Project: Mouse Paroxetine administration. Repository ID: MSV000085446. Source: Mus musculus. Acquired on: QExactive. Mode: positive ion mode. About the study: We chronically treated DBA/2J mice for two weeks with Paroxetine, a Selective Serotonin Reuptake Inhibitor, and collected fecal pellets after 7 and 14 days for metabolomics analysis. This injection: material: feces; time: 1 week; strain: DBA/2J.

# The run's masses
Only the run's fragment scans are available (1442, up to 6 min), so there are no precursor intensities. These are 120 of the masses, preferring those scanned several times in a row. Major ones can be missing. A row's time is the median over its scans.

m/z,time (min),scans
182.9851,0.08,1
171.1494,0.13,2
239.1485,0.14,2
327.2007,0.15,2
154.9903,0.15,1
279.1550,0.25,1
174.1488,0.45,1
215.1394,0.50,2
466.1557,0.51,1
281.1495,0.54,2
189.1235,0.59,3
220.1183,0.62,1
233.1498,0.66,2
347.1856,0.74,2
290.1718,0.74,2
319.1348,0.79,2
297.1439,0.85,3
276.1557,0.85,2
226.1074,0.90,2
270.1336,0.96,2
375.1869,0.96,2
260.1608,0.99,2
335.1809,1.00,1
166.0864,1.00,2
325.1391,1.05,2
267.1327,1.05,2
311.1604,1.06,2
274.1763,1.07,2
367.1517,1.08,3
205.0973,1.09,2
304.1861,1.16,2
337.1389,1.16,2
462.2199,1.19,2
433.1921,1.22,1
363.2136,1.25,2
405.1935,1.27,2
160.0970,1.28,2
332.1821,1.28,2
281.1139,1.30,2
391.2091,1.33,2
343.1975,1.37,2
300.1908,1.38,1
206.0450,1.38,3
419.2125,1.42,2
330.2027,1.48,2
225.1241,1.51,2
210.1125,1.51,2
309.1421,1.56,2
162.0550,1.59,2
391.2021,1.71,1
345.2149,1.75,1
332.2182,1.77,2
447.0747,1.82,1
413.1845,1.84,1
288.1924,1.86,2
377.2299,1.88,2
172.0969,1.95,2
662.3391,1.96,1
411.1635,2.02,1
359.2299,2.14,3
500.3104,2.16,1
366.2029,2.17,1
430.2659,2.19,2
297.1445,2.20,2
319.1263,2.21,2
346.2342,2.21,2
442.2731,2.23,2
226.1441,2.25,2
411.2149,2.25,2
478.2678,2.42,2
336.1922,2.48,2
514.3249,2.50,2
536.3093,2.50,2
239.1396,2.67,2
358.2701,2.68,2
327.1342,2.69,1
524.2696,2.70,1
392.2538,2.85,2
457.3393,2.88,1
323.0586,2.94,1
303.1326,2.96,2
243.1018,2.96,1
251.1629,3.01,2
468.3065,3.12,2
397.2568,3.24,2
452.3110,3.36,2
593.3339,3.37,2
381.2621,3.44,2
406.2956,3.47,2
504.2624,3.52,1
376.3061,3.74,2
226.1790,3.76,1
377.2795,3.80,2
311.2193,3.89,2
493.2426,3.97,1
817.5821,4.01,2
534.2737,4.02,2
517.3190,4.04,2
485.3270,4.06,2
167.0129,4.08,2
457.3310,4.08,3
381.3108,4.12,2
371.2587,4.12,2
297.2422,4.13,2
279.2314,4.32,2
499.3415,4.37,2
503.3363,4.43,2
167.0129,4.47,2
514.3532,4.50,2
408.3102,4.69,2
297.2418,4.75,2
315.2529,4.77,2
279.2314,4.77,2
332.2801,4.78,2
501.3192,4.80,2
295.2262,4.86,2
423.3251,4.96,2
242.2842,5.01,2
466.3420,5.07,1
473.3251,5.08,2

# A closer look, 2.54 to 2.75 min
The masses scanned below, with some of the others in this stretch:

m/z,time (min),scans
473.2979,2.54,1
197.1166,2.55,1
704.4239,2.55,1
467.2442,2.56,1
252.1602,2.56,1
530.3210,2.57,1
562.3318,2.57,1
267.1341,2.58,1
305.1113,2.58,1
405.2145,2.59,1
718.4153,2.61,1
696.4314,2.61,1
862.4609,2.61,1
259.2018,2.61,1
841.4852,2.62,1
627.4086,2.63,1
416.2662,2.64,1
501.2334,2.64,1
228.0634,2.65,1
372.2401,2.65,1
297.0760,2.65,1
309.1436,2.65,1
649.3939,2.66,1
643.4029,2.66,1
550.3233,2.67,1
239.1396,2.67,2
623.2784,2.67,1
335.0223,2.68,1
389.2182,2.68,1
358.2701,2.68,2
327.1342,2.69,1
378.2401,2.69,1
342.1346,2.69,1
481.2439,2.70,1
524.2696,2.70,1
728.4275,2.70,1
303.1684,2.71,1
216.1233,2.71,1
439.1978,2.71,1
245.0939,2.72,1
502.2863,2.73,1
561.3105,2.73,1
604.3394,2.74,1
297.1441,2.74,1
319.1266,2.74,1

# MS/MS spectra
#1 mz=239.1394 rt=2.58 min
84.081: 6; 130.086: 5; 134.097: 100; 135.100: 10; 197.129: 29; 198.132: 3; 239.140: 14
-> The ion is C12H19N2O3+. Confidence 1.00. Class: Carboxylic acids and derivatives.
Peaks: 84.081 = C5H10N+ | 130.086 = C6H12NO2+ | 134.097 = C9H12N+ | 197.129 = C10H17N2O2+ (loss of C2H2O) | 239.140 = precursor

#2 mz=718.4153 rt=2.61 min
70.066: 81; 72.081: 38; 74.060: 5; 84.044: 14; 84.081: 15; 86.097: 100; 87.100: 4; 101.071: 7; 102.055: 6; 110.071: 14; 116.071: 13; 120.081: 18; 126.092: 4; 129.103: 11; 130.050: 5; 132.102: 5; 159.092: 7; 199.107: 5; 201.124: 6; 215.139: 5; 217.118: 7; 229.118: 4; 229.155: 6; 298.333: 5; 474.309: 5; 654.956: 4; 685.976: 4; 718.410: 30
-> Ion C33H57N7NaO9+, likely [M+Na]+ of C33H57N7O9; structure open. This ion alone may not settle the call. Confidence 0.86.
Peaks: 70.066 = C4H8N+ | 72.081 = C4H10N+ | 74.060 = C3H8NO+ | 84.044 = C4H6NO+ | 84.081 = C5H10N+ | 86.097 = C5H12N+ | 101.071 = C4H9N2O+ | 102.055 = C4H8NO2+ | 110.071 = C5H8N3+ | 116.071 = C5H10NO2+ | 120.081 = C8H10N+ | 129.103 = C6H13N2O+ | 130.050 = C5H8NO3+ | 132.102 = C6H14NO2+ | 159.092 = C10H11N2+ | 199.107 = C9H15N2O3+ | 201.124 = C9H17N2O3+ | 215.139 = C10H19N2O3+ | 718.410 = precursor

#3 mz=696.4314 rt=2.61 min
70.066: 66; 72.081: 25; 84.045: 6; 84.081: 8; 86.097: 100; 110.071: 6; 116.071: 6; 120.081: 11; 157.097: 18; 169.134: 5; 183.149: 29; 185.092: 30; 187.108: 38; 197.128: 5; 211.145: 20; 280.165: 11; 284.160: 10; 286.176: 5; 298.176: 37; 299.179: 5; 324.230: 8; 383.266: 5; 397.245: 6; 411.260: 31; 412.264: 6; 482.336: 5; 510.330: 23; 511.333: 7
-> Elutes with scan 2, and the two masses fit one molecule, C33H57N7O9, as [M+Na]+ there and [M+H]+ here. So this ion is probably C33H58N7O9+.
Peaks: 70.066 = C4H8N+ | 72.081 = C4H10N+ | 84.045 = C4H6NO+ | 84.081 = C5H10N+ | 86.097 = C5H12N+ | 110.071 = C5H8N3+ | 116.071 = C5H10NO2+ | 120.081 = C8H10N+ | 157.097 = C7H13N2O2+ | 169.134 = C9H17N2O+ | 183.149 = C10H19N2O+ | 185.092 = C8H13N2O3+ | 187.108 = C8H15N2O3+ | 197.128 = C10H17N2O2+ | 211.145 = C11H19N2O2+ | 280.165 = C14H22N3O3+ | 286.176 = C13H24N3O4+ | 298.176 = C14H24N3O4+

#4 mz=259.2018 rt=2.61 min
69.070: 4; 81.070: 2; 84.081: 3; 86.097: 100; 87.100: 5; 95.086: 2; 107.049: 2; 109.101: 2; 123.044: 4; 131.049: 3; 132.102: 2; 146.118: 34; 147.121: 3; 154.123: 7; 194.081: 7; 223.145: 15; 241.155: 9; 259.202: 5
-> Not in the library, but it fragments like H-Leu-Ile-OH (CCC(C)C(NC(=O)C(N)CC(C)C)C(=O)O) offset by +14.0157 = +CH2. Likely C13H26N2O3, observed as [M+H]+. The scaffold is a hypothesis.
Peaks: 69.070 = C5H9+ | 84.081 = C5H10N+ | 86.097 = C5H12N+ | 132.102 = C6H14NO2+ | 146.118 = C7H16NO2+ | 259.202 = precursor

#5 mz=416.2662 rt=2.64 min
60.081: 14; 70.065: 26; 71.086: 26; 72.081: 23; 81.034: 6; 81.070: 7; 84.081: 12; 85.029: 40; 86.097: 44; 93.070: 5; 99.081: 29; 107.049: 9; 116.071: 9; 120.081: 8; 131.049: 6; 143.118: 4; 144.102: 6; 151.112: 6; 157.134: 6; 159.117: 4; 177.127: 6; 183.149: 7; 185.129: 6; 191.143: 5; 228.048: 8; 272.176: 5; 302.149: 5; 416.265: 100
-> Fragments with one fitting formula: 159.117 C12H15+, 151.112 C10H15O+, 144.102 C7H14NO2+, 120.081 C8H10N+, 116.071 C5H10NO2+, 93.070 C7H9+, 86.097 C5H12N+, 85.029 C4H5O2+, 84.081 C5H10N+, 81.070 C6H9+, 81.034 C5H5O+, 72.081 C4H10N+, 71.086 C5H11+, 70.065 C4H8N+, 60.081 C3H10N+. Commonly read as 120.081 (phenylalanine immonium), 86.097 (leucine or isoleucine immonium), 85.029 (the acylcarnitine marker), though other structures fit.

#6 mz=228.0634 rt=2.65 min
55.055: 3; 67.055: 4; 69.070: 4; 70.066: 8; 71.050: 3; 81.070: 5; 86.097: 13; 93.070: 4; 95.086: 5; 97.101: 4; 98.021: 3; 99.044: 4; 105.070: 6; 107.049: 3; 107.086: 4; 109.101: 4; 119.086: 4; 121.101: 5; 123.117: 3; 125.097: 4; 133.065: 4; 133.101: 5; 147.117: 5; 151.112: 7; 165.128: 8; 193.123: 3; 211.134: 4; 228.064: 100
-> Fragments with one fitting formula: 119.086 C9H11+, 105.070 C8H9+, 93.070 C7H9+, 86.097 C5H12N+, 81.070 C6H9+, 71.050 C4H7O+, 70.066 C4H8N+, 69.070 C5H9+, 67.055 C5H7+, 55.055 C4H7+. Commonly read as 86.097 (leucine or isoleucine immonium), 70.066 (proline immonium), though other structures fit.

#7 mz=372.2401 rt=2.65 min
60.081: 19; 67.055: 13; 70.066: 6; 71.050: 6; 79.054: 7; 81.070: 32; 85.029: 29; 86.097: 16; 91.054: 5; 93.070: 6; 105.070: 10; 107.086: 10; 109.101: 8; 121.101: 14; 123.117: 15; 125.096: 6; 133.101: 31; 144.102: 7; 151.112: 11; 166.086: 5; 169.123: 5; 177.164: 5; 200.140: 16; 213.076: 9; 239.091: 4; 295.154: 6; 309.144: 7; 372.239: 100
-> Fragments are those of a acylcarnitine. Mass fits CAR 12:2;O2, C19H33NO6, as [M+H]+.
Peaks: 60.081 = C3H10N+ | 67.055 = C5H7+ | 70.066 = C4H8N+ | 71.050 = C4H7O+ | 79.054 = C6H7+ | 81.070 = C6H9+ | 85.029 = C4H5O2+ | 86.097 = C5H12N+ | 91.054 = C7H7+ | 93.070 = C7H9+ | 105.070 = C8H9+ | 107.086 = C8H11+ | 109.101 = C8H13+ | 121.101 = C9H13+ | 123.117 = C9H15+ | 125.096 = C8H13O+ | 133.101 = C10H13+ | 144.102 = C7H14NO2+ | 151.112 = C10H15O+ | 166.086 = C9H12NO2+ | 169.123 = C10H17O2+ | 177.164 = C13H21+ | 213.076 = C10H13O5+ | 295.154 = C16H23O5+ | 372.239 = precursor

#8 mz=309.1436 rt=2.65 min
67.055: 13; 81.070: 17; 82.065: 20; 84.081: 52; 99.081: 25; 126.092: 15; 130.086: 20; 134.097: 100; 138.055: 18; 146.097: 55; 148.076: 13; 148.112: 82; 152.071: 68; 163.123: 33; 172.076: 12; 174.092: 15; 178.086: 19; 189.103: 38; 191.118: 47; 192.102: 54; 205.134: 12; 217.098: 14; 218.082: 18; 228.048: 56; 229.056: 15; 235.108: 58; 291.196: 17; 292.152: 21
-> Best ion formula, uncertain: C15H21N2O5+. The call may need more than this one scan. Confidence 0.64.
Peaks: 67.055 = C5H7+ | 81.070 = C6H9+ | 82.065 = C5H8N+ | 84.081 = C5H10N+ | 99.081 = C6H11O+ | 126.092 = C7H12NO+ | 130.086 = C6H12NO2+ | 134.097 = C9H12N+ | 138.055 = C7H8NO2+ | 146.097 = C10H12N+ | 148.076 = C9H10NO+ | 148.112 = C10H14N+ | 152.071 = C8H10NO2+ | 163.123 = C10H15N2+ | 172.076 = C11H10NO+ | 174.092 = C11H12NO+ | 178.086 = C10H12NO2+ | 189.103 = C11H13N2O+ | 191.118 = C11H15N2O+ | 192.102 = C11H14NO2+ | 205.134 = C12H17N2O+ | 217.098 = C12H13N2O2+ (loss of C3H8O3) | 218.082 = C12H12NO3+ (loss of C3H9NO2) | 235.108 = C12H15N2O3+ (loss of C3H6O2)

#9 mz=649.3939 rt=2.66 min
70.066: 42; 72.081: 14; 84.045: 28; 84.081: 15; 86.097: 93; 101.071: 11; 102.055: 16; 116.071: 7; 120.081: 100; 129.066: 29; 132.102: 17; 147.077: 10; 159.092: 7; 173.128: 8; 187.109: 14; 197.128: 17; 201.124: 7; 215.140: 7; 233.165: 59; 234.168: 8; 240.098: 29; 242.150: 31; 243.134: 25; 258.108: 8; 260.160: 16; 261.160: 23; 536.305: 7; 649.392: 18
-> Fragments with one fitting formula: 159.092 C10H11N2+, 132.102 C6H14NO2+, 129.066 C5H9N2O2+, 120.081 C8H10N+, 116.071 C5H10NO2+, 102.055 C4H8NO2+, 101.071 C4H9N2O+, 86.097 C5H12N+, 84.081 C5H10N+, 84.045 C4H6NO+, 72.081 C4H10N+, 70.066 C4H8N+. Commonly read as 120.081 (phenylalanine immonium), 86.097 (leucine or isoleucine immonium), 84.045 (glutamate or glutamine fragment), though other structures fit.

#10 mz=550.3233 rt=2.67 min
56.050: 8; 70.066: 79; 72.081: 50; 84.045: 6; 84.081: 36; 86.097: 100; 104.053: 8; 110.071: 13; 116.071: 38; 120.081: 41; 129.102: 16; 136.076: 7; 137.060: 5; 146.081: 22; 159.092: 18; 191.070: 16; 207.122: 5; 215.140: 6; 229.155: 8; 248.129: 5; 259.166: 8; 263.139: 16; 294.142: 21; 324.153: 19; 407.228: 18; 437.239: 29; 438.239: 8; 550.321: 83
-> Ion C25H45N5NaO7+, likely [M+Na]+ of C25H45N5O7; structure open. This ion alone may not settle the call. Confidence 0.72.
Peaks: 56.050 = C3H6N+ | 70.066 = C4H8N+ | 72.081 = C4H10N+ | 84.045 = C4H6NO+ | 84.081 = C5H10N+ | 86.097 = C5H12N+ | 110.071 = C5H8N3+ | 116.071 = C5H10NO2+ | 120.081 = C8H10N+ | 129.102 = C6H13N2O+ | 136.076 = C8H10NO+ | 137.060 = C8H9O2+ | 146.081 = C6H12NO3+ | 159.092 = C10H11N2+ | 191.070 = C11H11O3+ | 248.129 = C14H18NO3+ | 550.321 = precursor

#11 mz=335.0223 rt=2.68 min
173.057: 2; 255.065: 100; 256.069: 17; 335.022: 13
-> Ion C15H11O7S+, likely [M+H]+ of C15H10O7S; structure open. Confidence 0.99.
Peaks: 255.065 = C15H11O4+ (loss of SO3) | 335.022 = precursor
Possible structures for C15H10O7S [M+H]+ (probability): Daidzein 4'-sulfate, O=c1c(-c2ccc(OS(=O)(=O)O)cc2)coc2cc(O)ccc12, p=0.19 | [3-(4-hydroxyphenyl)-4-oxochromen-7-yl] hydrogen sulfate, O=c1c(-c2ccc(O)cc2)coc2cc(OS(=O)(=O)O)ccc12, p=0.06 | other, p=0.75

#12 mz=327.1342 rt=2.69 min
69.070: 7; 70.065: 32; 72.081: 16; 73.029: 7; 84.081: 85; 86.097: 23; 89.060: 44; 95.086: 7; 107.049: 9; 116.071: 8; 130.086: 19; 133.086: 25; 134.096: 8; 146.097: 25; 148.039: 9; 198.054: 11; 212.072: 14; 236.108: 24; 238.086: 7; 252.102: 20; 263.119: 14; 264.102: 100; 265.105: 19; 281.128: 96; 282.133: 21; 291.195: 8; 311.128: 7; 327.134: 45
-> Ion C18H19N2O4+, likely [M+H]+ of C18H18N2O4; structure open. Confidence 0.79.
Peaks: 69.070 = C5H9+ | 70.065 = C4H8N+ | 72.081 = C4H10N+ | 73.029 = C3H5O2+ | 84.081 = C5H10N+ | 86.097 = C5H12N+ | 95.086 = C7H11+ | 107.049 = C7H7O+ | 116.071 = C5H10NO2+ | 130.086 = C6H12NO2+ | 134.096 = C9H12N+ | 146.097 = C10H12N+ | 148.039 = C8H6NO2+ | 198.054 = C12H8NO2+ | 212.072 = C13H10NO2+ | 236.108 = C16H14NO+ (loss of C2H5NO3) | 238.086 = C15H12NO2+ (loss of C3H7NO2) | 252.102 = C16H14NO2+ (loss of C2H5NO2) | 263.119 = C17H15N2O+ (loss of CH2O2 + H2O) | 264.102 = C17H14NO2+ (loss of CH5NO2) | 281.128 = C17H17N2O2+ (loss of CH2O2) | 327.134 = precursor
Possible structures for C18H18N2O4 [M+H]+ (probability): NC(CCCCN1C(=O)c2cccc3cccc(c23)C1=O)C(=O)O (in silico), p=0.18 | other, p=0.82

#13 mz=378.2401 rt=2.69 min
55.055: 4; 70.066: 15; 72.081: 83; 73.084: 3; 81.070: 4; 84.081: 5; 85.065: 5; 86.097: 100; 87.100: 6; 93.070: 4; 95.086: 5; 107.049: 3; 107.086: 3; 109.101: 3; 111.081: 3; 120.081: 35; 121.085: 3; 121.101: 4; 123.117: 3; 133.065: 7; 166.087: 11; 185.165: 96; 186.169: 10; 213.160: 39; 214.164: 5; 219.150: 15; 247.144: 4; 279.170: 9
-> [M+H]+ of C20H31N3O4; a weak lead is Val-Phe-Ile, CCC(C)C(NC(=O)C(Cc1ccccc1)NC(=O)C(N)C(C)C)C(=O)O or something close to it. Confidence 0.52. Class: Polypeptides.
Peaks: 55.055 = C4H7+ | 70.066 = C4H8N+ | 72.081 = C4H10N+ | 81.070 = C6H9+ | 84.081 = C5H10N+ | 85.065 = C5H9O+ | 86.097 = C5H12N+ | 95.086 = C7H11+ | 120.081 = C8H10N+ | 121.101 = C9H13+ | 133.065 = C9H9O+ | 166.087 = C9H12NO2+ | 185.165 = C10H21N2O+ | 213.160 = C11H21N2O2+ | 219.150 = C13H19N2O+ | 279.170 = C15H23N2O3+ (loss of C5H9NO)

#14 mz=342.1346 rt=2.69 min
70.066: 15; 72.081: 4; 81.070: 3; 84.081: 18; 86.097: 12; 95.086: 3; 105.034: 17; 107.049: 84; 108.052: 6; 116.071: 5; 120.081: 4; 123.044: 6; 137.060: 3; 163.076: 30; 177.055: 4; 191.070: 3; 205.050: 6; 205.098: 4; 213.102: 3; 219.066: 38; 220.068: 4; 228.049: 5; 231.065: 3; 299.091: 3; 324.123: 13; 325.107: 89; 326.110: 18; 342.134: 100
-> The ion is C19H20NO5+. Confidence 0.93.
Peaks: 70.066 = C4H8N+ | 72.081 = C4H10N+ | 84.081 = C5H10N+ | 86.097 = C5H12N+ | 105.034 = C7H5O+ | 107.049 = C7H7O+ | 116.071 = C5H10NO2+ | 123.044 = C7H7O2+ | 163.076 = C10H11O2+ | 177.055 = C10H9O3+ | 205.050 = C11H9O4+ | 219.066 = C12H11O4+ | 324.123 = C19H18NO4+ (loss of H2O) | 325.107 = C19H17O5+ (loss of NH3) | 342.134 = precursor

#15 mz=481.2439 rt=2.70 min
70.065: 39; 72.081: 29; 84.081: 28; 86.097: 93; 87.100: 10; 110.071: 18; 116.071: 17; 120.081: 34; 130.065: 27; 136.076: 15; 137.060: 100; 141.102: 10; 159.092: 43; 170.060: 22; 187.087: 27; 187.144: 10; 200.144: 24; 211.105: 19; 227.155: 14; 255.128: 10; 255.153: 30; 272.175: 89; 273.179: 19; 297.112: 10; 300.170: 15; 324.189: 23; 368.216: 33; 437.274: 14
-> [M+H]+ of C26H32N4O5; a weak lead is CCC(C)C(NC(=O)C(N)Cc1c[nH]c2ccccc12)C(=O)NC(Cc1ccc(O)cc1)C(=O)O or something close to it. Confidence 0.52.
Peaks: 70.065 = C4H8N+ | 72.081 = C4H10N+ | 84.081 = C5H10N+ | 86.097 = C5H12N+ | 110.071 = C5H8N3+ | 116.071 = C5H10NO2+ | 120.081 = C8H10N+ | 130.065 = C9H8N+ | 136.076 = C8H10NO+ | 137.060 = C8H9O2+ | 141.102 = C7H13N2O+ | 159.092 = C10H11N2+ | 170.060 = C11H8NO+ | 187.087 = C11H11N2O+ | 187.144 = C9H19N2O2+ | 200.144 = C14H18N+ | 227.155 = C15H19N2+ | 272.175 = C16H22N3O+ | 297.112 = C18H17O4+ | 300.170 = C17H22N3O2+
Possible structures for C26H32N4O5 [M+H]+ (probability): CCC(C)C(NC(=O)C(N)Cc1c[nH]c2ccccc12)C(=O)NC(Cc1ccc(O)cc1)C(=O)O, p=0.09 | CC(C)CC(N)C(=O)NC(Cc1c[nH]c2ccccc12)C(=O)NC(Cc1ccc(O)cc1)C(=O)O, p=0.04 | other, p=0.87

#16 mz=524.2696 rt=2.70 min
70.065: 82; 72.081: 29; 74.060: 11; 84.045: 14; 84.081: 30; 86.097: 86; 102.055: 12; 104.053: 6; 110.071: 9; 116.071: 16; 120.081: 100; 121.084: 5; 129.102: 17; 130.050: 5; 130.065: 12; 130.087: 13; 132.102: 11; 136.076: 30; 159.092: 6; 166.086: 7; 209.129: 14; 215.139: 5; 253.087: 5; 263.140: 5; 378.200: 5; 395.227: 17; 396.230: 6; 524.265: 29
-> Losses from the precursor: C5H7NO3 to 395.227. Fragments with one fitting formula: 136.076 C8H10NO+, 130.087 C6H12NO2+, 130.065 C9H8N+, 130.050 C5H8NO3+, 120.081 C8H10N+, 116.071 C5H10NO2+, 110.071 C5H8N3+, 102.055 C4H8NO2+, 86.097 C5H12N+, 84.081 C5H10N+, 84.045 C4H6NO+, 74.060 C3H8NO+, 72.081 C4H10N+, 70.065 C4H8N+. Commonly read as 136.076 (tyrosine immonium), 120.081 (phenylalanine immonium), 86.097 (leucine or isoleucine immonium), though other structures fit.

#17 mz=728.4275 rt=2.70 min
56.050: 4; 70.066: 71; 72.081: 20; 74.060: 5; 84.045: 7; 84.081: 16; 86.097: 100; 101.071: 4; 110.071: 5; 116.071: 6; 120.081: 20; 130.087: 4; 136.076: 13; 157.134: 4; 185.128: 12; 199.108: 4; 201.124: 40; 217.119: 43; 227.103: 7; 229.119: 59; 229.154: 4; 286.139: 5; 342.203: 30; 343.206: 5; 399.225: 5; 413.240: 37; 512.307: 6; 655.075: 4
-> Fragments with one fitting formula: 120.081 C8H10N+, 116.071 C5H10NO2+, 86.097 C5H12N+, 84.081 C5H10N+, 84.045 C4H6NO+, 72.081 C4H10N+, 70.066 C4H8N+. Commonly read as 120.081 (phenylalanine immonium), 86.097 (leucine or isoleucine immonium), 84.081 (lysine or pipecolate immonium), though other structures fit.

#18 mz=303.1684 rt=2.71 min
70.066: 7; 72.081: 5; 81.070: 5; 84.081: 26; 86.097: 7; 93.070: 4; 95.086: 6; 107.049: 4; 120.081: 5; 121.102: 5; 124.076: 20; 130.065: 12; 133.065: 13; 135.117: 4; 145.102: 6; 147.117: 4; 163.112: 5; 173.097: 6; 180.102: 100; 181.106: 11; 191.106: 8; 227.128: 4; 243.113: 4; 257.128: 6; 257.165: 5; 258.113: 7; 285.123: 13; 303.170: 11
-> Fragments with one fitting formula: 145.102 C11H13+, 120.081 C8H10N+, 95.086 C7H11+, 86.097 C5H12N+, 84.081 C5H10N+, 72.081 C4H10N+, 70.066 C4H8N+. Commonly read as 84.081 (lysine or pipecolate immonium), though other structures fit.

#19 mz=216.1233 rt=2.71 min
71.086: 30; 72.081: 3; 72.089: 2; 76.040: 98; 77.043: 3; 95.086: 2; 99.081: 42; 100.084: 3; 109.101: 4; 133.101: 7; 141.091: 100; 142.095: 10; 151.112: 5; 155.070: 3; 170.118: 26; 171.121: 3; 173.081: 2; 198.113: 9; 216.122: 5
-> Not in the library, but it fragments like 3-oxo-C8-homoserine lactone (CCCCCC(=O)CC(=O)NC1CCOC1=O) offset by -26.0157 = -C2H2. Ion C10H18NO4+, neutral C10H17NO4. The scaffold is a hypothesis.
Peaks: 71.086 = C5H11+ | 76.040 = C2H6NO2+ | 95.086 = C7H11+ | 99.081 = C6H11O+ | 141.091 = C8H13O2+ (loss of C2H5NO2) | 170.118 = C9H16NO2+ (loss of CH2O2) | 198.113 = C10H16NO3+ (loss of H2O) | 216.122 = precursor

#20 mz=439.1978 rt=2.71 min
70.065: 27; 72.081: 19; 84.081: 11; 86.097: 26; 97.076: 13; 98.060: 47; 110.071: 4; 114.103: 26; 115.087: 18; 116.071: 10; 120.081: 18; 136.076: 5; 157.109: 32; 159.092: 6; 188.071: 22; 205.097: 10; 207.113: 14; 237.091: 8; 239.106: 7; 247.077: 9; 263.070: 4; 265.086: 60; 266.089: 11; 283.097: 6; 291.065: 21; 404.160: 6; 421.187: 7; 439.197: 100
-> [M+H]+ of C23H26N4O5; a weak lead is NC(Cc1ccccc1)C(=O)NC(CO)C(=O)NC(Cc1c[nH]c2ccccc12)C(=O)O or something close to it. This scan alone may not settle the call. Confidence 0.52.
Peaks: 70.065 = C4H8N+ | 72.081 = C4H10N+ | 84.081 = C5H10N+ | 86.097 = C5H12N+ | 97.076 = C5H9N2+ | 98.060 = C5H8NO+ | 110.071 = C5H8N3+ | 114.103 = C5H12N3+ | 115.087 = C5H11N2O+ | 116.071 = C5H10NO2+ | 120.081 = C8H10N+ | 136.076 = C8H10NO+ | 157.109 = C6H13N4O+ | 159.092 = C10H11N2+ | 188.071 = C11H10NO2+ | 205.097 = C11H13N2O2+ | 207.113 = C11H15N2O2+ | 237.091 = C16H13O2+ | 239.106 = C16H15O2+ | 247.077 = C17H11O2+ | 263.070 = C17H11O3+ | 265.086 = C17H13O3+ | 283.097 = C17H15O4+ | 291.065 = C18H11O4+ | 404.160 = C23H22N3O4+ (loss of H2O + NH3) | 421.187 = C23H25N4O4+ (loss of H2O) | 439.197 = precursor
Possible structures for C23H26N4O5 [M+H]+ (probability): NC(CO)C(=O)NC(Cc1ccccc1)C(=O)NC(Cc1c[nH]c2ccccc12)C(=O)O, p=0.10 | NC(Cc1ccccc1)C(=O)NC(CO)C(=O)NC(Cc1c[nH]c2ccccc12)C(=O)O, p=0.10 | other, p=0.80

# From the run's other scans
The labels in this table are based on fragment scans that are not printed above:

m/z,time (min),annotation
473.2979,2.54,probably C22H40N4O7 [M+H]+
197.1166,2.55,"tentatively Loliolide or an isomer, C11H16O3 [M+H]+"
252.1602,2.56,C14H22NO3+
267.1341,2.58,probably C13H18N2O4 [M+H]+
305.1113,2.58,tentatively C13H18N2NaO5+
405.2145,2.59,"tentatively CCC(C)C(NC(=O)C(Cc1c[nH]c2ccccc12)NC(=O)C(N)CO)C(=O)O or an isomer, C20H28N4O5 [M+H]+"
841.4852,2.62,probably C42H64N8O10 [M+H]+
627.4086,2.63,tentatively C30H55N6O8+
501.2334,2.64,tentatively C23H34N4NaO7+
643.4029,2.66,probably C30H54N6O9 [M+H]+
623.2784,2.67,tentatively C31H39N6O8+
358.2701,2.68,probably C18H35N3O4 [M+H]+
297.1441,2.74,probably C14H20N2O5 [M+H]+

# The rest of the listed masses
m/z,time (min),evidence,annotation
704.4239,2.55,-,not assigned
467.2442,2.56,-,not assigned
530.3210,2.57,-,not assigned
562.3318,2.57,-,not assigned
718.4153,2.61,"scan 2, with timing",probably [M+Na]+ of the molecule that gives 696.4314 (C33H57N7O9)
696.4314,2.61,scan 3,probably C33H57N7O9 [M+H]+
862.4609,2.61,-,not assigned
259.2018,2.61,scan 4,probably C13H26N2O3 [M+H]+
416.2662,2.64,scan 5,not assigned
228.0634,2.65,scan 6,not assigned
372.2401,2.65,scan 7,"CAR 12:2;O2, C19H33NO6 [M+H]+"
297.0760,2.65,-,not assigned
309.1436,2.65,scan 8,tentatively C15H21N2O5+
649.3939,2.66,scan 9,not assigned
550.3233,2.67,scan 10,probably C25H45N5O7 [M+Na]+
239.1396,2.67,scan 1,C12H19N2O3+
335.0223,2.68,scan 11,probably C15H10O7S [M+H]+
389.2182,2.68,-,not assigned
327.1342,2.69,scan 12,probably C18H18N2O4 [M+H]+
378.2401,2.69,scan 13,"tentatively Val-Phe-Ile or an isomer, C20H31N3O4 [M+H]+"
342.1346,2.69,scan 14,C19H20NO5+
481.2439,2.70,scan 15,"tentatively CCC(C)C(NC(=O)C(N)Cc1c[nH]c2ccccc12)C(=O)NC(Cc1ccc(O)cc1)C(=O)O or an isomer, C26H32N4O5 [M+H]+"
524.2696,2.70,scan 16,not assigned
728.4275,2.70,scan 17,not assigned
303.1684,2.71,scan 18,not assigned
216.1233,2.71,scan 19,C10H18NO4+
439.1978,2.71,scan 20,"tentatively NC(Cc1ccccc1)C(=O)NC(CO)C(=O)NC(Cc1c[nH]c2ccccc12)C(=O)O or an isomer, C23H26N4O5 [M+H]+"
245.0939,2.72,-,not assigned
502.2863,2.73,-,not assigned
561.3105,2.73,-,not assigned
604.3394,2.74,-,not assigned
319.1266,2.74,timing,probably [M+Na]+ of the molecule that gives 297.1441 (C14H20N2O5)

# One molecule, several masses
- At 2.61 min, 2 masses probably come from one molecule, C33H57N7O9: 696.4314 [M+H]+ and 718.4153 [M+Na]+.
- At 2.74 min, 2 masses probably come from one molecule, C14H20N2O5: 297.1441 [M+H]+ and 319.1266 [M+Na]+.